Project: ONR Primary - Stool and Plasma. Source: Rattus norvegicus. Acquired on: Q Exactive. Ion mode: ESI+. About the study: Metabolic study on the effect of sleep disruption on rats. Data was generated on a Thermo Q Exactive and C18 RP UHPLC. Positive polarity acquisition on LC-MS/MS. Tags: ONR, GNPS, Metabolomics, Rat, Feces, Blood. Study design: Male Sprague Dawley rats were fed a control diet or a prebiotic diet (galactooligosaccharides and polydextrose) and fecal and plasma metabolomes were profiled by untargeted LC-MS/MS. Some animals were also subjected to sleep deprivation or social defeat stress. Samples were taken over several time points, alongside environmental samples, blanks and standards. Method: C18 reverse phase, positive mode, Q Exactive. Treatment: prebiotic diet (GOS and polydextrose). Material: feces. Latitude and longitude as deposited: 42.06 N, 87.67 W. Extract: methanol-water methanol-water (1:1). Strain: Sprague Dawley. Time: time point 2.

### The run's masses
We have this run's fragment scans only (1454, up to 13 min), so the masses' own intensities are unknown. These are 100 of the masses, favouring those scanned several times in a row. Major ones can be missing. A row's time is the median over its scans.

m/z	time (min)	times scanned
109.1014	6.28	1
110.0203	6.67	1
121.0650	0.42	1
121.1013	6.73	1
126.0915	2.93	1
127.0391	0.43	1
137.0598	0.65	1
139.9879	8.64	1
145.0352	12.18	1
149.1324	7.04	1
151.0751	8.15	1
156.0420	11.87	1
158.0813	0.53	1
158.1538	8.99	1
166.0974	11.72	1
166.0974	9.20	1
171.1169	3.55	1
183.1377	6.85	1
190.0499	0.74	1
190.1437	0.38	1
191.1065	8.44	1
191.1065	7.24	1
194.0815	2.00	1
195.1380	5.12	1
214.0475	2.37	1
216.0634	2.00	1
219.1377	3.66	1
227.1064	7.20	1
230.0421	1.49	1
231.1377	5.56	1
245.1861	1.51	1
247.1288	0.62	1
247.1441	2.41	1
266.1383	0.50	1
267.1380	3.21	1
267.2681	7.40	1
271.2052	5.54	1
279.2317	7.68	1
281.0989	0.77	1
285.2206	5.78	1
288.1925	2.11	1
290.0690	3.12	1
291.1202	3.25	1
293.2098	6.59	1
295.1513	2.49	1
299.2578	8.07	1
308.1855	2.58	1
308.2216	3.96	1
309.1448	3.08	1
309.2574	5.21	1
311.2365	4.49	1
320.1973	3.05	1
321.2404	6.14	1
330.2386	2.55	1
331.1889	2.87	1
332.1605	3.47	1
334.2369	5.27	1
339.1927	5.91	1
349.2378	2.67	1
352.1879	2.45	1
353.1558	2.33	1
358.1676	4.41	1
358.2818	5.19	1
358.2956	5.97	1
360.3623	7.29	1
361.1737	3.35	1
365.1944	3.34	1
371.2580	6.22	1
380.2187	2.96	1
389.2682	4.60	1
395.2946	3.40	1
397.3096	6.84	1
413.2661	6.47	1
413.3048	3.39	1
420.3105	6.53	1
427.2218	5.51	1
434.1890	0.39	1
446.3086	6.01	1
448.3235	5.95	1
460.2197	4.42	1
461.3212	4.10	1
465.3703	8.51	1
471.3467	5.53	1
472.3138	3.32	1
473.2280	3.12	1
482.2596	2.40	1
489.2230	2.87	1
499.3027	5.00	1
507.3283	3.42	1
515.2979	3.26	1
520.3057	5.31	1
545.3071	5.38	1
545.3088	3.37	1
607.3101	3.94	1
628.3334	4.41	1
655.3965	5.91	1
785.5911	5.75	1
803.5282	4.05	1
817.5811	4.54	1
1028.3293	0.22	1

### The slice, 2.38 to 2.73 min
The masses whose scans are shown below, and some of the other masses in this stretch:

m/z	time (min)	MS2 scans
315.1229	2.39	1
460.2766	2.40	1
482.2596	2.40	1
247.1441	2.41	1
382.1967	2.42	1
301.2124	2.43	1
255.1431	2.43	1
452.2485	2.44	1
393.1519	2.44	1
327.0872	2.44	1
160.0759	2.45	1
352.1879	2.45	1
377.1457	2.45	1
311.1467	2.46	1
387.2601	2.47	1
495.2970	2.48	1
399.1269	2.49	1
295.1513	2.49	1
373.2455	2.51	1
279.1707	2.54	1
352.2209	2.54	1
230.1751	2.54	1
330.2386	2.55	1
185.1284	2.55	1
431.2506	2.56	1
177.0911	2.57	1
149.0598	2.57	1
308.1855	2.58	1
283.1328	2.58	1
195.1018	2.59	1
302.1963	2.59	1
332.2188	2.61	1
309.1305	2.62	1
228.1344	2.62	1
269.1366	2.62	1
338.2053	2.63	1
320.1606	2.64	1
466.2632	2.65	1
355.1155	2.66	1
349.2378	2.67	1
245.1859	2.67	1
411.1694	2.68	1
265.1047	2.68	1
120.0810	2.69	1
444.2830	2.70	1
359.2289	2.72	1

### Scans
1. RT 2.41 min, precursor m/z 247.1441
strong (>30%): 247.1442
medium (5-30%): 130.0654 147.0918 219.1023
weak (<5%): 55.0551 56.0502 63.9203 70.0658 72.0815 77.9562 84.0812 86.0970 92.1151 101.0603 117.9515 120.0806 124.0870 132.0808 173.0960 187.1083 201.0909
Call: Best ion formula, uncertain: C14H19N2O2+. (p = 0.82).
Peak formulas, by exact mass:
- 55.0551 C4H7+ (C10H12N2O2 lost)
- 56.0502 C3H6N+ (C11H13NO2 lost)
- 70.0658 C4H8N+ (C10H11NO2 lost)
- 72.0815 C4H10N+ (C10H9NO2 lost)
- 84.0812 C5H10N+ (C9H9NO2 lost)
- 86.0970 C5H12N+ (C9H7NO2 lost)
- 101.0603 C5H9O2+ (C9H10N2 lost)
- 120.0806 C8H10N+ (C6H9NO2 lost)
- 130.0654 C9H8N+ (C5H11NO2 lost)
- 132.0808 C9H10N+ (C5H9NO2 lost)
- 147.0918 C9H11N2+ (C5H8O2 lost)
- 173.0960 C12H13O+ (C2H6N2O lost)
- 201.0909 C13H13O2+ (CH6N2 lost)
- 247.1442 C14H19N2O2+ (precursor)

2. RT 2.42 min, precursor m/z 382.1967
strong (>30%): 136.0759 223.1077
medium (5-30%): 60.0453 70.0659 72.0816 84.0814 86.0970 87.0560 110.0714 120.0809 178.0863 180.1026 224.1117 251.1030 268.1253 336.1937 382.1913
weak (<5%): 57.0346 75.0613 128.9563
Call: [M+H]+ of C18H27N3O6; a weak lead is Ser-Tyr-Ile, CCC(C)C(NC(=O)C(Cc1ccc(O)cc1)NC(=O)C(N)CO)C(=O)O or something close to it. (p = 0.52).
Ranked candidates for C18H27N3O6 [M+H]+:
- Ser-Tyr-Ile, CCC(C)C(NC(=O)C(Cc1ccc(O)cc1)NC(=O)C(N)CO)C(=O)O, p=17%
- Ser-Tyr-Leu, CC(C)CC(NC(=O)C(Cc1ccc(O)cc1)NC(=O)C(N)CO)C(=O)O, p=13%
- other, p=70%
Peak formulas, by exact mass:
- 60.0453 C2H6NO+
- 70.0659 C4H8N+
- 72.0816 C4H10N+
- 84.0814 C5H10N+
- 86.0970 C5H12N+
- 87.0560 C3H7N2O+
- 110.0714 C5H8N3+
- 120.0809 C8H10N+
- 136.0759 C8H10NO+
- 178.0863 C10H12NO2+
- 180.1026 C10H14NO2+
- 223.1077 C11H15N2O3+ (C7H13NO3 lost)
- 251.1030 C12H15N2O4+ (C6H13NO2 lost)

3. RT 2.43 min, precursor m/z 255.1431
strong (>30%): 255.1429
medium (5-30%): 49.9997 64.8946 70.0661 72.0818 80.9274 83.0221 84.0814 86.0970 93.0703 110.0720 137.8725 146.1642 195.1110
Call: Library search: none. Formula: undetermined. Small ions: 93.0703 C7H9+, 86.0970 C5H12N+, 84.0814 C5H10N+. Often a marker: 86.0970 (leucine or isoleucine immonium), 84.0814 (lysine or pipecolate immonium); isomers are possible.

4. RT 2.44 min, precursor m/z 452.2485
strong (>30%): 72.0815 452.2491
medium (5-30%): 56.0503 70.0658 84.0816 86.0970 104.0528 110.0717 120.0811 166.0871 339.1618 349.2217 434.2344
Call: Ion C19H35N5NaO6+, likely [M+Na]+ of C19H35N5O6; structure open. Another ion of the same compound would help confirm this. (p = 0.78).
Peak formulas, by exact mass:
- 56.0503 C3H6N+
- 70.0658 C4H8N+
- 72.0815 C4H10N+
- 84.0816 C5H10N+
- 86.0970 C5H12N+
- 110.0717 C5H8N3+
- 120.0811 C8H10N+
- 166.0871 C9H12NO2+
- 349.2217 C16H30N4NaO3+ (C3H5NO3 lost)
- 452.2491 C19H35N5NaO6+ (precursor)

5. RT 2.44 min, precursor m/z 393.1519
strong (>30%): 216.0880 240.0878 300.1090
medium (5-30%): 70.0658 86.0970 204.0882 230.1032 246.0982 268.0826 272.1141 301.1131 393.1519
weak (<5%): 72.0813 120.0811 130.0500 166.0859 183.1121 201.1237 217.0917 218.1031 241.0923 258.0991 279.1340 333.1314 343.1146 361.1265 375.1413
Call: Tentatively COC(=O)NC(C(=O)OC)C(O)Cc1c(C)nc2n(C)c3nc[nH]c3c(=O)n12 (C16H20N6O6, [M+H]+). (p = 0.66). Class: Carboxylic acids and derivatives.
Ranked candidates for C16H20N6O6 [M+H]+:
- COC(=O)NC(C(=O)OC)C(O)Cc1c(C)nc2n(C)c3nc[nH]c3c(=O)n12, p=66%
- COC(=O)NC(CC(O)c1c(C)nc2n(C)c3nc[nH]c3c(=O)n12)C(=O)OC (in silico), p=3%
- other, p=31%
Peak formulas, by exact mass:
- 70.0658 C4H8N+
- 86.0970 C5H12N+
- 166.0859 C9H12NO2+
- 204.0882 C9H10N5O+ (C7H11NO5 lost)
- 216.0880 C10H10N5O+ (C6H11NO5 lost)
- 300.1090 C14H14N5O3+ (C2H7NO3 lost)
- 333.1314 C14H17N6O4+ (C2H4O2 lost)
- 361.1265 C15H17N6O5+ (CH4O lost)
- 393.1519 C16H21N6O6+ (precursor)

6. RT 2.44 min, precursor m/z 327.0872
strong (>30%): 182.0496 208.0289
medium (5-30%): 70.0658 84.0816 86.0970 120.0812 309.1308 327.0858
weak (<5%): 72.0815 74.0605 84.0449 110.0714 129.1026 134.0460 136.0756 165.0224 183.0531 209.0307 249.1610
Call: Tentatively CSc1nc(NC(=O)NC(C(=O)O)C(C)O)c2[nH]cnc2n1 (C11H14N6O4S, [M+H]+). (p = 0.55).
Ranked candidates for C11H14N6O4S [M+H]+:
- CSc1nc(NC(=O)NC(C(=O)O)C(C)O)c2[nH]cnc2n1, p=55%
- other, p=45%
Peak formulas, by exact mass:
- 70.0658 C4H8N+
- 84.0816 C5H10N+
- 86.0970 C5H12N+
- 120.0812 C8H10N+
- 182.0496 C6H8N5S+ (C5H7NO4 lost)
- 208.0289 C7H6N5OS+ (C4H9NO3 lost)
- 327.0858 C11H15N6O4S+ (precursor)

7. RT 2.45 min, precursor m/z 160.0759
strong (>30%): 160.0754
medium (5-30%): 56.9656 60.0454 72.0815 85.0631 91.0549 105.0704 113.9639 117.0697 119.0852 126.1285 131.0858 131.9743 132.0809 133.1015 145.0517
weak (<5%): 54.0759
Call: Best ion formula, uncertain: C10H10NO+. This scan alone may not settle the call.

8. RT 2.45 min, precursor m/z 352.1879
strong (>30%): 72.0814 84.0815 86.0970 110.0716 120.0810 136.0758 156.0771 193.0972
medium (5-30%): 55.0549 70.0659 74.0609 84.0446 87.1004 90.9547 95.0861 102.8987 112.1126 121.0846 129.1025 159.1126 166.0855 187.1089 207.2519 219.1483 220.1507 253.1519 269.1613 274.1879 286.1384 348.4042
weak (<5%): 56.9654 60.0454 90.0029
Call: [M+H]+ of C17H25N3O5; a weak lead is Gly-Tyr-Ile, CCC(C)C(NC(=O)C(Cc1ccc(O)cc1)NC(=O)CN)C(=O)O or something close to it. (p = 0.51).
Ranked candidates for C17H25N3O5 [M+H]+:
- Gly-Tyr-Ile, CCC(C)C(NC(=O)C(Cc1ccc(O)cc1)NC(=O)CN)C(=O)O, p=8%
- Gly-Tyr-Leu, CC(C)CC(NC(=O)C(Cc1ccc(O)cc1)NC(=O)CN)C(=O)O, p=5%
- Gly-Leu-Tyr, CC(C)CC(NC(=O)CN)C(=O)NC(Cc1ccc(O)cc1)C(=O)O, p=4%
- other, p=83%
Peak formulas, by exact mass:
- 55.0549 C4H7+
- 60.0454 C2H6NO+
- 70.0659 C4H8N+
- 72.0814 C4H10N+
- 74.0609 C3H8NO+
- 84.0446 C4H6NO+
- 84.0815 C5H10N+
- 86.0970 C5H12N+
- 95.0861 C7H11+
- 110.0716 C5H8N3+
- 112.1126 C7H14N+
- 120.0810 C8H10N+
- 129.1025 C6H13N2O+
- 136.0758 C8H10NO+
- 156.0771 C6H10N3O2+ (C11H16O3 lost)
- 159.1126 C7H15N2O2+ (C10H11NO3 lost)
- 166.0855 C9H12NO2+ (C8H14N2O3 lost)
- 187.1089 C8H15N2O3+ (C9H11NO2 lost)
- 193.0972 C10H13N2O2+ (C7H13NO3 lost)

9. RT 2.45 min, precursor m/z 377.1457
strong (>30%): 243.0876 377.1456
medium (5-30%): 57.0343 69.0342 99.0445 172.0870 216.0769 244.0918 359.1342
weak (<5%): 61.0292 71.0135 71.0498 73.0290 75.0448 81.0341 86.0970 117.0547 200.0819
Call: [M+H]+ of Riboflavin (C17H20N4O6); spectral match. c1(=O)nc2n(CC(O)C(O)C(O)CO)c3cc(C)c(C)cc3nc-2c(=O)[nH]1.
Peak formulas, by exact mass:
- 57.0343 C3H5O+
- 61.0292 C2H5O2+
- 69.0342 C4H5O+
- 71.0135 C3H3O2+
- 71.0498 C4H7O+
- 73.0290 C3H5O2+
- 75.0448 C3H7O2+
- 81.0341 C5H5O+
- 99.0445 C5H7O2+
- 117.0547 C5H9O3+
- 172.0870 C10H10N3+
- 200.0819 C11H10N3O+ (C6H11NO5 lost)
- 216.0769 C11H10N3O2+ (C6H11NO4 lost)
- 359.1342 C17H19N4O5+ (H2O lost)
- 377.1456 C17H21N4O6+ (precursor)

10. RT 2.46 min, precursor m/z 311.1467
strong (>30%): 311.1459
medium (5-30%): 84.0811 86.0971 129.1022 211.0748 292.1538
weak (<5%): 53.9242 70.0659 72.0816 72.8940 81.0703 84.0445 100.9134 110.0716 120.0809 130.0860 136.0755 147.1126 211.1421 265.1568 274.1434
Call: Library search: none. Formula: undetermined. Small ions: 147.1126 C6H15N2O2+, 136.0755 C8H10NO+, 129.1022 C6H13N2O+, 120.0809 C8H10N+, 110.0716 C5H8N3+, 86.0971 C5H12N+, 84.0811 C5H10N+, 84.0445 C4H6NO+, 81.0703 C6H9+. Often a marker: 136.0755 (tyrosine immonium), 120.0809 (phenylalanine immonium), 110.0716 (histidine immonium); isomers are possible.

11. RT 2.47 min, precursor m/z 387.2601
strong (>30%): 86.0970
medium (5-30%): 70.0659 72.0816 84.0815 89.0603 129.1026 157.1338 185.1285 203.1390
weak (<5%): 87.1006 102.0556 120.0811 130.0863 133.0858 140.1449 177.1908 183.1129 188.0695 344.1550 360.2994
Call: Ion C18H35N4O5+, likely [M+H]+ of C18H34N4O5; structure open. (p = 0.87).
Ranked candidates for C18H34N4O5 [M+H]+:
- CCC(C)C(N)C(=O)NC(C)C(=O)NC(C)C(=O)NC(C(=O)O)C(C)CC, p=9%
- CCC(C)C(NC(=O)C(NC(=O)C(C)NC(=O)C(C)N)C(C)CC)C(=O)O, p=6%
- CCC(C)C(NC(=O)C(C)NC(=O)C(C)NC(=O)C(N)CC(C)C)C(=O)O (in silico), p=3%
- other, p=82%
Peak formulas, by exact mass:
- 70.0659 C4H8N+
- 72.0816 C4H10N+
- 84.0815 C5H10N+
- 86.0970 C5H12N+
- 129.1026 C6H13N2O+
- 157.1338 C8H17N2O+
- 185.1285 C9H17N2O2+
- 203.1390 C9H19N2O3+ (C9H16N2O2 lost)

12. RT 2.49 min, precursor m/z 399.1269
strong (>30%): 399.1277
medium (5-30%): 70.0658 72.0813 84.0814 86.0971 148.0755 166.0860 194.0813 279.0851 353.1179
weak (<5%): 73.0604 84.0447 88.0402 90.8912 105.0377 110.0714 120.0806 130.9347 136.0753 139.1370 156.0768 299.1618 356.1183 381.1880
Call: Appears at about the same time as scan 9, and the two masses fit one molecule, C17H20N4O6, as [M+H]+ there and [M+Na]+ here. [M+Na]+ of C17H20N4O6, probably Riboflavin, Cc1cc2nc3c(=O)[nH]c(=O)nc-3n(CC(O)C(O)C(O)CO)c2cc1C. (p = 0.81).
Ranked candidates for C17H20N4O6 [M+Na]+:
- Riboflavin, Cc1cc2nc3c(=O)[nH]c(=O)nc-3n(CC(O)C(O)C(O)CO)c2cc1C, p=81%
- other, p=19%
Peak formulas, by exact mass:
- 70.0658 C4H8N+
- 72.0813 C4H10N+
- 84.0447 C4H6NO+
- 84.0814 C5H10N+
- 86.0971 C5H12N+
- 88.0402 C3H6NO2+
- 110.0714 C5H8N3+
- 120.0806 C8H10N+
- 136.0753 C8H10NO+
- 148.0755 C9H10NO+
- 156.0768 C6H10N3O2+
- 166.0860 C9H12NO2+
- 194.0813 C10H12NO3+
- 399.1277 C17H20N4NaO6+ (precursor)

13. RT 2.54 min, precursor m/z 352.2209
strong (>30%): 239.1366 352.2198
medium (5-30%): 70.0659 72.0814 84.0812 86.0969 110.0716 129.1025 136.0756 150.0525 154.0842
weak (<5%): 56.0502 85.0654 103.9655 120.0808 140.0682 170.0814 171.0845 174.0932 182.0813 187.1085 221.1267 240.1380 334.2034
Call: Best ion formula, uncertain: C16H31N3NaO4+. (p = 0.69).
Peak formulas, by exact mass:
- 56.0502 C3H6N+
- 70.0659 C4H8N+
- 72.0814 C4H10N+
- 84.0812 C5H10N+
- 85.0654 C5H9O+
- 86.0969 C5H12N+
- 110.0716 C5H8N3+
- 120.0808 C8H10N+
- 129.1025 C6H13N2O+
- 136.0756 C8H10NO+
- 140.0682 C5H11NNaO2+
- 150.0525 C6H9NNaO2+
- 154.0842 C6H13NNaO2+ (C10H18N2O2 lost)
- 170.0814 C8H12NO3+ (C8H19N2NaO lost)
- 182.0813 C9H12NO3+
- 187.1085 C8H15N2O3+ (C8H16NNaO lost)
- 221.1267 C10H18N2NaO2+ (C6H13NO2 lost)
- 239.1366 C10H20N2NaO3+ (C6H11NO lost)
- 352.2198 C16H31N3NaO4+ (precursor)

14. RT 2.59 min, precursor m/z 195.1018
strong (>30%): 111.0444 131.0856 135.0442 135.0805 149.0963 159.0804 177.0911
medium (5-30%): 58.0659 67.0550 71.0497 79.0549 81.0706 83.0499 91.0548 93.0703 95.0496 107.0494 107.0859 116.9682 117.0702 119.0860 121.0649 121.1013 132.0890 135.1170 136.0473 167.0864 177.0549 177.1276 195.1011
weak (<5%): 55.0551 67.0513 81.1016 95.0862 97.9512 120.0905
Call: Ion formula C11H15O3+; adduct and structure open. (p = 1.00).
Peak formulas, by exact mass:
- 55.0551 C4H7+ (C7H8O3 lost)
- 67.0550 C5H7+ (C6H8O3 lost)
- 71.0497 C4H7O+ (C7H8O2 lost)
- 79.0549 C6H7+ (C5H8O3 lost)
- 81.0706 C6H9+ (C5H6O3 lost)
- 83.0499 C5H7O+ (C6H8O2 lost)
- 91.0548 C7H7+ (C4H8O3 lost)
- 93.0703 C7H9+ (C4H6O3 lost)
- 95.0496 C6H7O+ (C5H8O2 lost)
- 95.0862 C7H11+ (C4H4O3 lost)
- 107.0494 C7H7O+ (C4H8O2 lost)
- 107.0859 C8H11+ (C3H4O3 lost)
- 111.0444 C6H7O2+ (C5H8O lost)
- 117.0702 C9H9+ (C2H6O3 lost)
- 119.0860 C9H11+ (C2H4O3 lost)
- 121.0649 C8H9O+ (C3H6O2 lost)
- 131.0856 C10H11+ (CH2O2 + H2O lost)
- 135.0442 C8H7O2+ (C3H8O lost)
- 135.0805 C9H11O+ (C2H4O2 lost)
- 149.0963 C10H13O+ (CH2O2 lost)
- 159.0804 C11H11O+ (2 H2O lost)
- 177.0911 C11H13O2+ (H2O lost)
- 195.1011 C11H15O3+ (precursor)

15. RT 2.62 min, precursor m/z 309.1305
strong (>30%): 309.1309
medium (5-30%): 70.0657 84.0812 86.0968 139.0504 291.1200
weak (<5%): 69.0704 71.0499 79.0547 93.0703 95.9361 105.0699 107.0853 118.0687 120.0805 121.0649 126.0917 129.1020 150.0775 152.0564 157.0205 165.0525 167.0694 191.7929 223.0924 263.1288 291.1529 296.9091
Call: Ion C12H17N6O4+; neutral C12H16N6O4, RDBE 8; structure open.
Peak formulas, by exact mass:
- 69.0704 C5H9+
- 70.0657 C4H8N+
- 71.0499 C4H7O+
- 79.0547 C6H7+
- 84.0812 C5H10N+
- 86.0968 C5H12N+
- 93.0703 C7H9+
- 105.0699 C8H9+
- 107.0853 C8H11+
- 120.0805 C8H10N+ (C4H7N5O4 lost)
- 121.0649 C8H9O+ (C4H8N6O3 lost)
- 126.0917 C7H12NO+ (C5H5N5O3 lost)
- 129.1020 C6H13N2O+ (C6H4N4O3 lost)
- 139.0504 C6H7N2O2+ (C6H10N4O2 lost)
- 150.0775 C6H8N5+ (C6H9NO4 lost)
- 152.0564 C5H6N5O+ (C7H11NO3 lost)
- 167.0694 C7H9N3O2+•
- 291.1200 C12H15N6O3+ (H2O lost)
- 309.1309 C12H17N6O4+ (precursor)

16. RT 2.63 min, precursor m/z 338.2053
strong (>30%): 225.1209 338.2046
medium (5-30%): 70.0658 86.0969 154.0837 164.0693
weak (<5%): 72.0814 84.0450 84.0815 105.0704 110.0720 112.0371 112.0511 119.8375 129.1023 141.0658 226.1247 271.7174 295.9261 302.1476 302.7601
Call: Ion C15H29N3NaO4+, likely [M+Na]+ of C15H29N3O4; structure open. (p = 0.96).
Peak formulas, by exact mass:
- 70.0658 C4H8N+
- 72.0814 C4H10N+
- 84.0450 C4H6NO+
- 84.0815 C5H10N+
- 86.0969 C5H12N+
- 105.0704 C8H9+
- 112.0371 C3H7NNaO2+
- 112.0511 C4H6N3O+
- 154.0837 C6H13NNaO2+ (C9H16N2O2 lost)
- 164.0693 C7H11NNaO2+ (C8H18N2O2 lost)
- 225.1209 C9H18N2NaO3+ (C6H11NO lost)
- 338.2046 C15H29N3NaO4+ (precursor)

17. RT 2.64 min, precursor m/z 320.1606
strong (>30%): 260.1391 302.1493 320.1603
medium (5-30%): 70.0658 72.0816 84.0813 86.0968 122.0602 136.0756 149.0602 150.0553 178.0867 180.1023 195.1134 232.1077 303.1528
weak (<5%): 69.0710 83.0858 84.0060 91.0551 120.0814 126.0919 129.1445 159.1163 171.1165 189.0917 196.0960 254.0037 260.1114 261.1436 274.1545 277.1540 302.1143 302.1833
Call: Ion C16H22N3O4+, likely [M+H]+ of C16H21N3O4; structure open. (p = 0.70).
Peak formulas, by exact mass:
- 70.0658 C4H8N+
- 72.0816 C4H10N+
- 83.0858 C6H11+
- 84.0813 C5H10N+
- 86.0968 C5H12N+
- 120.0814 C8H10N+
- 122.0602 C7H8NO+ (C9H14N2O3 lost)
- 126.0919 C7H12NO+ (C9H10N2O3 lost)
- 136.0756 C8H10NO+ (C8H12N2O3 lost)
- 149.0602 C9H9O2+ (C7H13N3O2 lost)
- 150.0553 C8H8NO2+ (C8H14N2O2 lost)
- 159.1163 C12H15+ (C4H7N3O4 lost)
- 171.1165 C13H15+ (C3H7N3O4 lost)
- 178.0867 C10H12NO2+ (C6H10N2O2 lost)
- 180.1023 C10H14NO2+ (C6H8N2O2 lost)
- 189.0917 C12H13O2+ (C4H9N3O2 lost)
- 195.1134 C10H15N2O2+ (C6H7NO2 lost)
- 232.1077 C12H14N3O2+ (C4H8O2 lost)
- 260.1391 C14H18N3O2+ (C2H4O2 lost)
- 274.1545 C15H20N3O2+ (CH2O2 lost)
- 302.1493 C16H20N3O3+ (H2O lost)
- 320.1603 C16H22N3O4+ (precursor)

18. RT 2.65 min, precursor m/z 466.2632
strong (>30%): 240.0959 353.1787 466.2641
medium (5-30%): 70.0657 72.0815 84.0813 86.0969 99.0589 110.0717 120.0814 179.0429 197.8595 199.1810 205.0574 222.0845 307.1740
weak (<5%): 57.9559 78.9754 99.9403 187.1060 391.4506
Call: Ion C20H37N5NaO6+, likely [M+Na]+ of C20H37N5O6; structure open. Another ion of the same compound would help confirm this. (p = 0.92).
Peak formulas, by exact mass:
- 70.0657 C4H8N+
- 72.0815 C4H10N+
- 84.0813 C5H10N+
- 86.0969 C5H12N+
- 110.0717 C5H8N3+
- 120.0814 C8H10N+
- 179.0429 C6H8N2NaO3+
- 187.1060 C6H16N2NaO3+
- 199.1810 C11H23N2O+
- 205.0574 C5H9N4O5+
- 240.0959 C8H15N3NaO4+
- 307.1740 C13H24N4NaO3+ (C7H13NO3 lost)
- 466.2641 C20H37N5NaO6+ (precursor)

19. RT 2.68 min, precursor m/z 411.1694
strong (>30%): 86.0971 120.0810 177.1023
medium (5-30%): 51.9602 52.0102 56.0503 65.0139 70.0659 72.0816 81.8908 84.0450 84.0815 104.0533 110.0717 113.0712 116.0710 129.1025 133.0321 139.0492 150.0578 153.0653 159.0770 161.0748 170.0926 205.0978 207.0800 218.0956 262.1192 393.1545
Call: Ion C18H27N4O5S+, likely [M+H]+ of C18H26N4O5S; structure open. (p = 0.96).
Peak formulas, by exact mass:
- 56.0503 C3H6N+
- 65.0139 C3HN2+
- 70.0659 C4H8N+
- 72.0816 C4H10N+
- 84.0450 C4H6NO+
- 84.0815 C5H10N+
- 86.0971 C5H12N+
- 104.0533 C4H10NS+
- 110.0717 C5H8N3+
- 113.0712 C5H9N2O+
- 116.0710 C5H10NO2+
- 120.0810 C8H10N+
- 129.1025 C6H13N2O+
- 133.0321 C5H9O2S+
- 150.0578 C5H12NO2S+
- 153.0653 C7H9N2O2+
- 159.0770 C6H11N2O3+
- 161.0748 C6H13N2OS+
- 170.0926 C7H12N3O2+
- 177.1023 C10H13N2O+
- 205.0978 C11H13N2O2+
- 218.0956 C8H16N3O2S+ (C10H11NO3 lost)
- 262.1192 C13H16N3O3+ (C5H11NO2S lost)

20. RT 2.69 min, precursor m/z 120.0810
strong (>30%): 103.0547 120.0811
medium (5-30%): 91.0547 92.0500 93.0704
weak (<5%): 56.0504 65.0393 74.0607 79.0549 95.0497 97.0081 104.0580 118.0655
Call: Ion formula C8H10N+; adduct and structure open. (p = 1.00).
Peak formulas, by exact mass:
- 79.0549 C6H7+ (C2H3N lost)
- 91.0547 C7H7+ (CH3N lost)
- 92.0500 C6H6N+ (C2H4 lost)
- 93.0704 C7H9+ (HCN lost)
- 103.0547 C8H7+ (NH3 lost)
- 120.0811 C8H10N+ (precursor)

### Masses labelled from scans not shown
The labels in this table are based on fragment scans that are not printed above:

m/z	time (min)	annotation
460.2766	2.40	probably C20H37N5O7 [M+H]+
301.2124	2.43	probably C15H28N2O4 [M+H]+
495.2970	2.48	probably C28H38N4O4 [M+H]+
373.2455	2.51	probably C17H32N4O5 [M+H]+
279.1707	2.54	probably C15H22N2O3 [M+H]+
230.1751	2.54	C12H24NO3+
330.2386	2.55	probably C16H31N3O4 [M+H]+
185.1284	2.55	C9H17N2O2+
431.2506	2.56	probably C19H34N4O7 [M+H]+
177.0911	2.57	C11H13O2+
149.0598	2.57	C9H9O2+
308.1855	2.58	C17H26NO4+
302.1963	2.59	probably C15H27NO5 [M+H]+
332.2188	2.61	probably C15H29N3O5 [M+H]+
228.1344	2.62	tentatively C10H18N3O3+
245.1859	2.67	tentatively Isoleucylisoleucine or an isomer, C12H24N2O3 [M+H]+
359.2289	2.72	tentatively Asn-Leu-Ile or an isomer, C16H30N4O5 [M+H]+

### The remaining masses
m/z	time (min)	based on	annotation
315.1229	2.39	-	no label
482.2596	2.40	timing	probably [M+Na]+ of the molecule that gives 460.2766 (C20H37N5O7)
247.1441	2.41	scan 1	tentatively C14H19N2O2+
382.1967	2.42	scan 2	tentatively Ser-Tyr-Ile or an isomer, C18H27N3O6 [M+H]+
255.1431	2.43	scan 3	no label
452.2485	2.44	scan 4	probably C19H35N5O6 [M+Na]+
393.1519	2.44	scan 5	tentatively COC(=O)NC(C(=O)OC)C(O)Cc1c(C)nc2n(C)c3nc[nH]c3c(=O)n12, C16H20N6O6 [M+H]+
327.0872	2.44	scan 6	tentatively CSc1nc(NC(=O)NC(C(=O)O)C(C)O)c2[nH]cnc2n1, C11H14N6O4S [M+H]+
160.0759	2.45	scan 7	tentatively C10H10NO+
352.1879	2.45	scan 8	tentatively Gly-Tyr-Ile or an isomer, C17H25N3O5 [M+H]+
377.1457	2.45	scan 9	putatively Riboflavin, C17H20N4O6 [M+H]+
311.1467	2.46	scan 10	no label
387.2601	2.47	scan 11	probably C18H34N4O5 [M+H]+
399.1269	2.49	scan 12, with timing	probably [M+Na]+ of the molecule that gives 377.1457 (putatively Riboflavin)
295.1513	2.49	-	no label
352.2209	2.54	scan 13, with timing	probably [M+Na]+ of the molecule that gives 330.2386 (C16H31N3O4)
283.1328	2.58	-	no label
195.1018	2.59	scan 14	C11H15O3+
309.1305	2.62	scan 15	C12H17N6O4+
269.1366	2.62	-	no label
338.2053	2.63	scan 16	probably C15H29N3O4 [M+Na]+
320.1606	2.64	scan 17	probably C16H21N3O4 [M+H]+
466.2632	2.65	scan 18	probably C20H37N5O6 [M+Na]+
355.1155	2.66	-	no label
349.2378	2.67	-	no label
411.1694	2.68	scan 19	probably C18H26N4O5S [M+H]+
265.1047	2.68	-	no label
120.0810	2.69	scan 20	C8H10N+
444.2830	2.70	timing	probably [M+H]+ of the molecule that gives 466.2632 (C20H37N5O6)

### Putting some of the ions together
- At 2.40 min, 2 masses probably come from one molecule, C20H37N5O7: 460.2766 [M+H]+ and 482.2596 [M+Na]+.
- At 2.45 min, 2 masses probably come from one molecule, putatively Riboflavin (C17H20N4O6): 377.1457 [M+H]+ and 399.1269 [M+Na]+.
- At 2.55 min, 2 masses probably come from one molecule, C16H31N3O4: 330.2386 [M+H]+ and 352.2209 [M+Na]+.
- At 2.65 min, 2 masses probably come from one molecule, C20H37N5O6: 466.2632 [M+Na]+ and 444.2830 [M+H]+.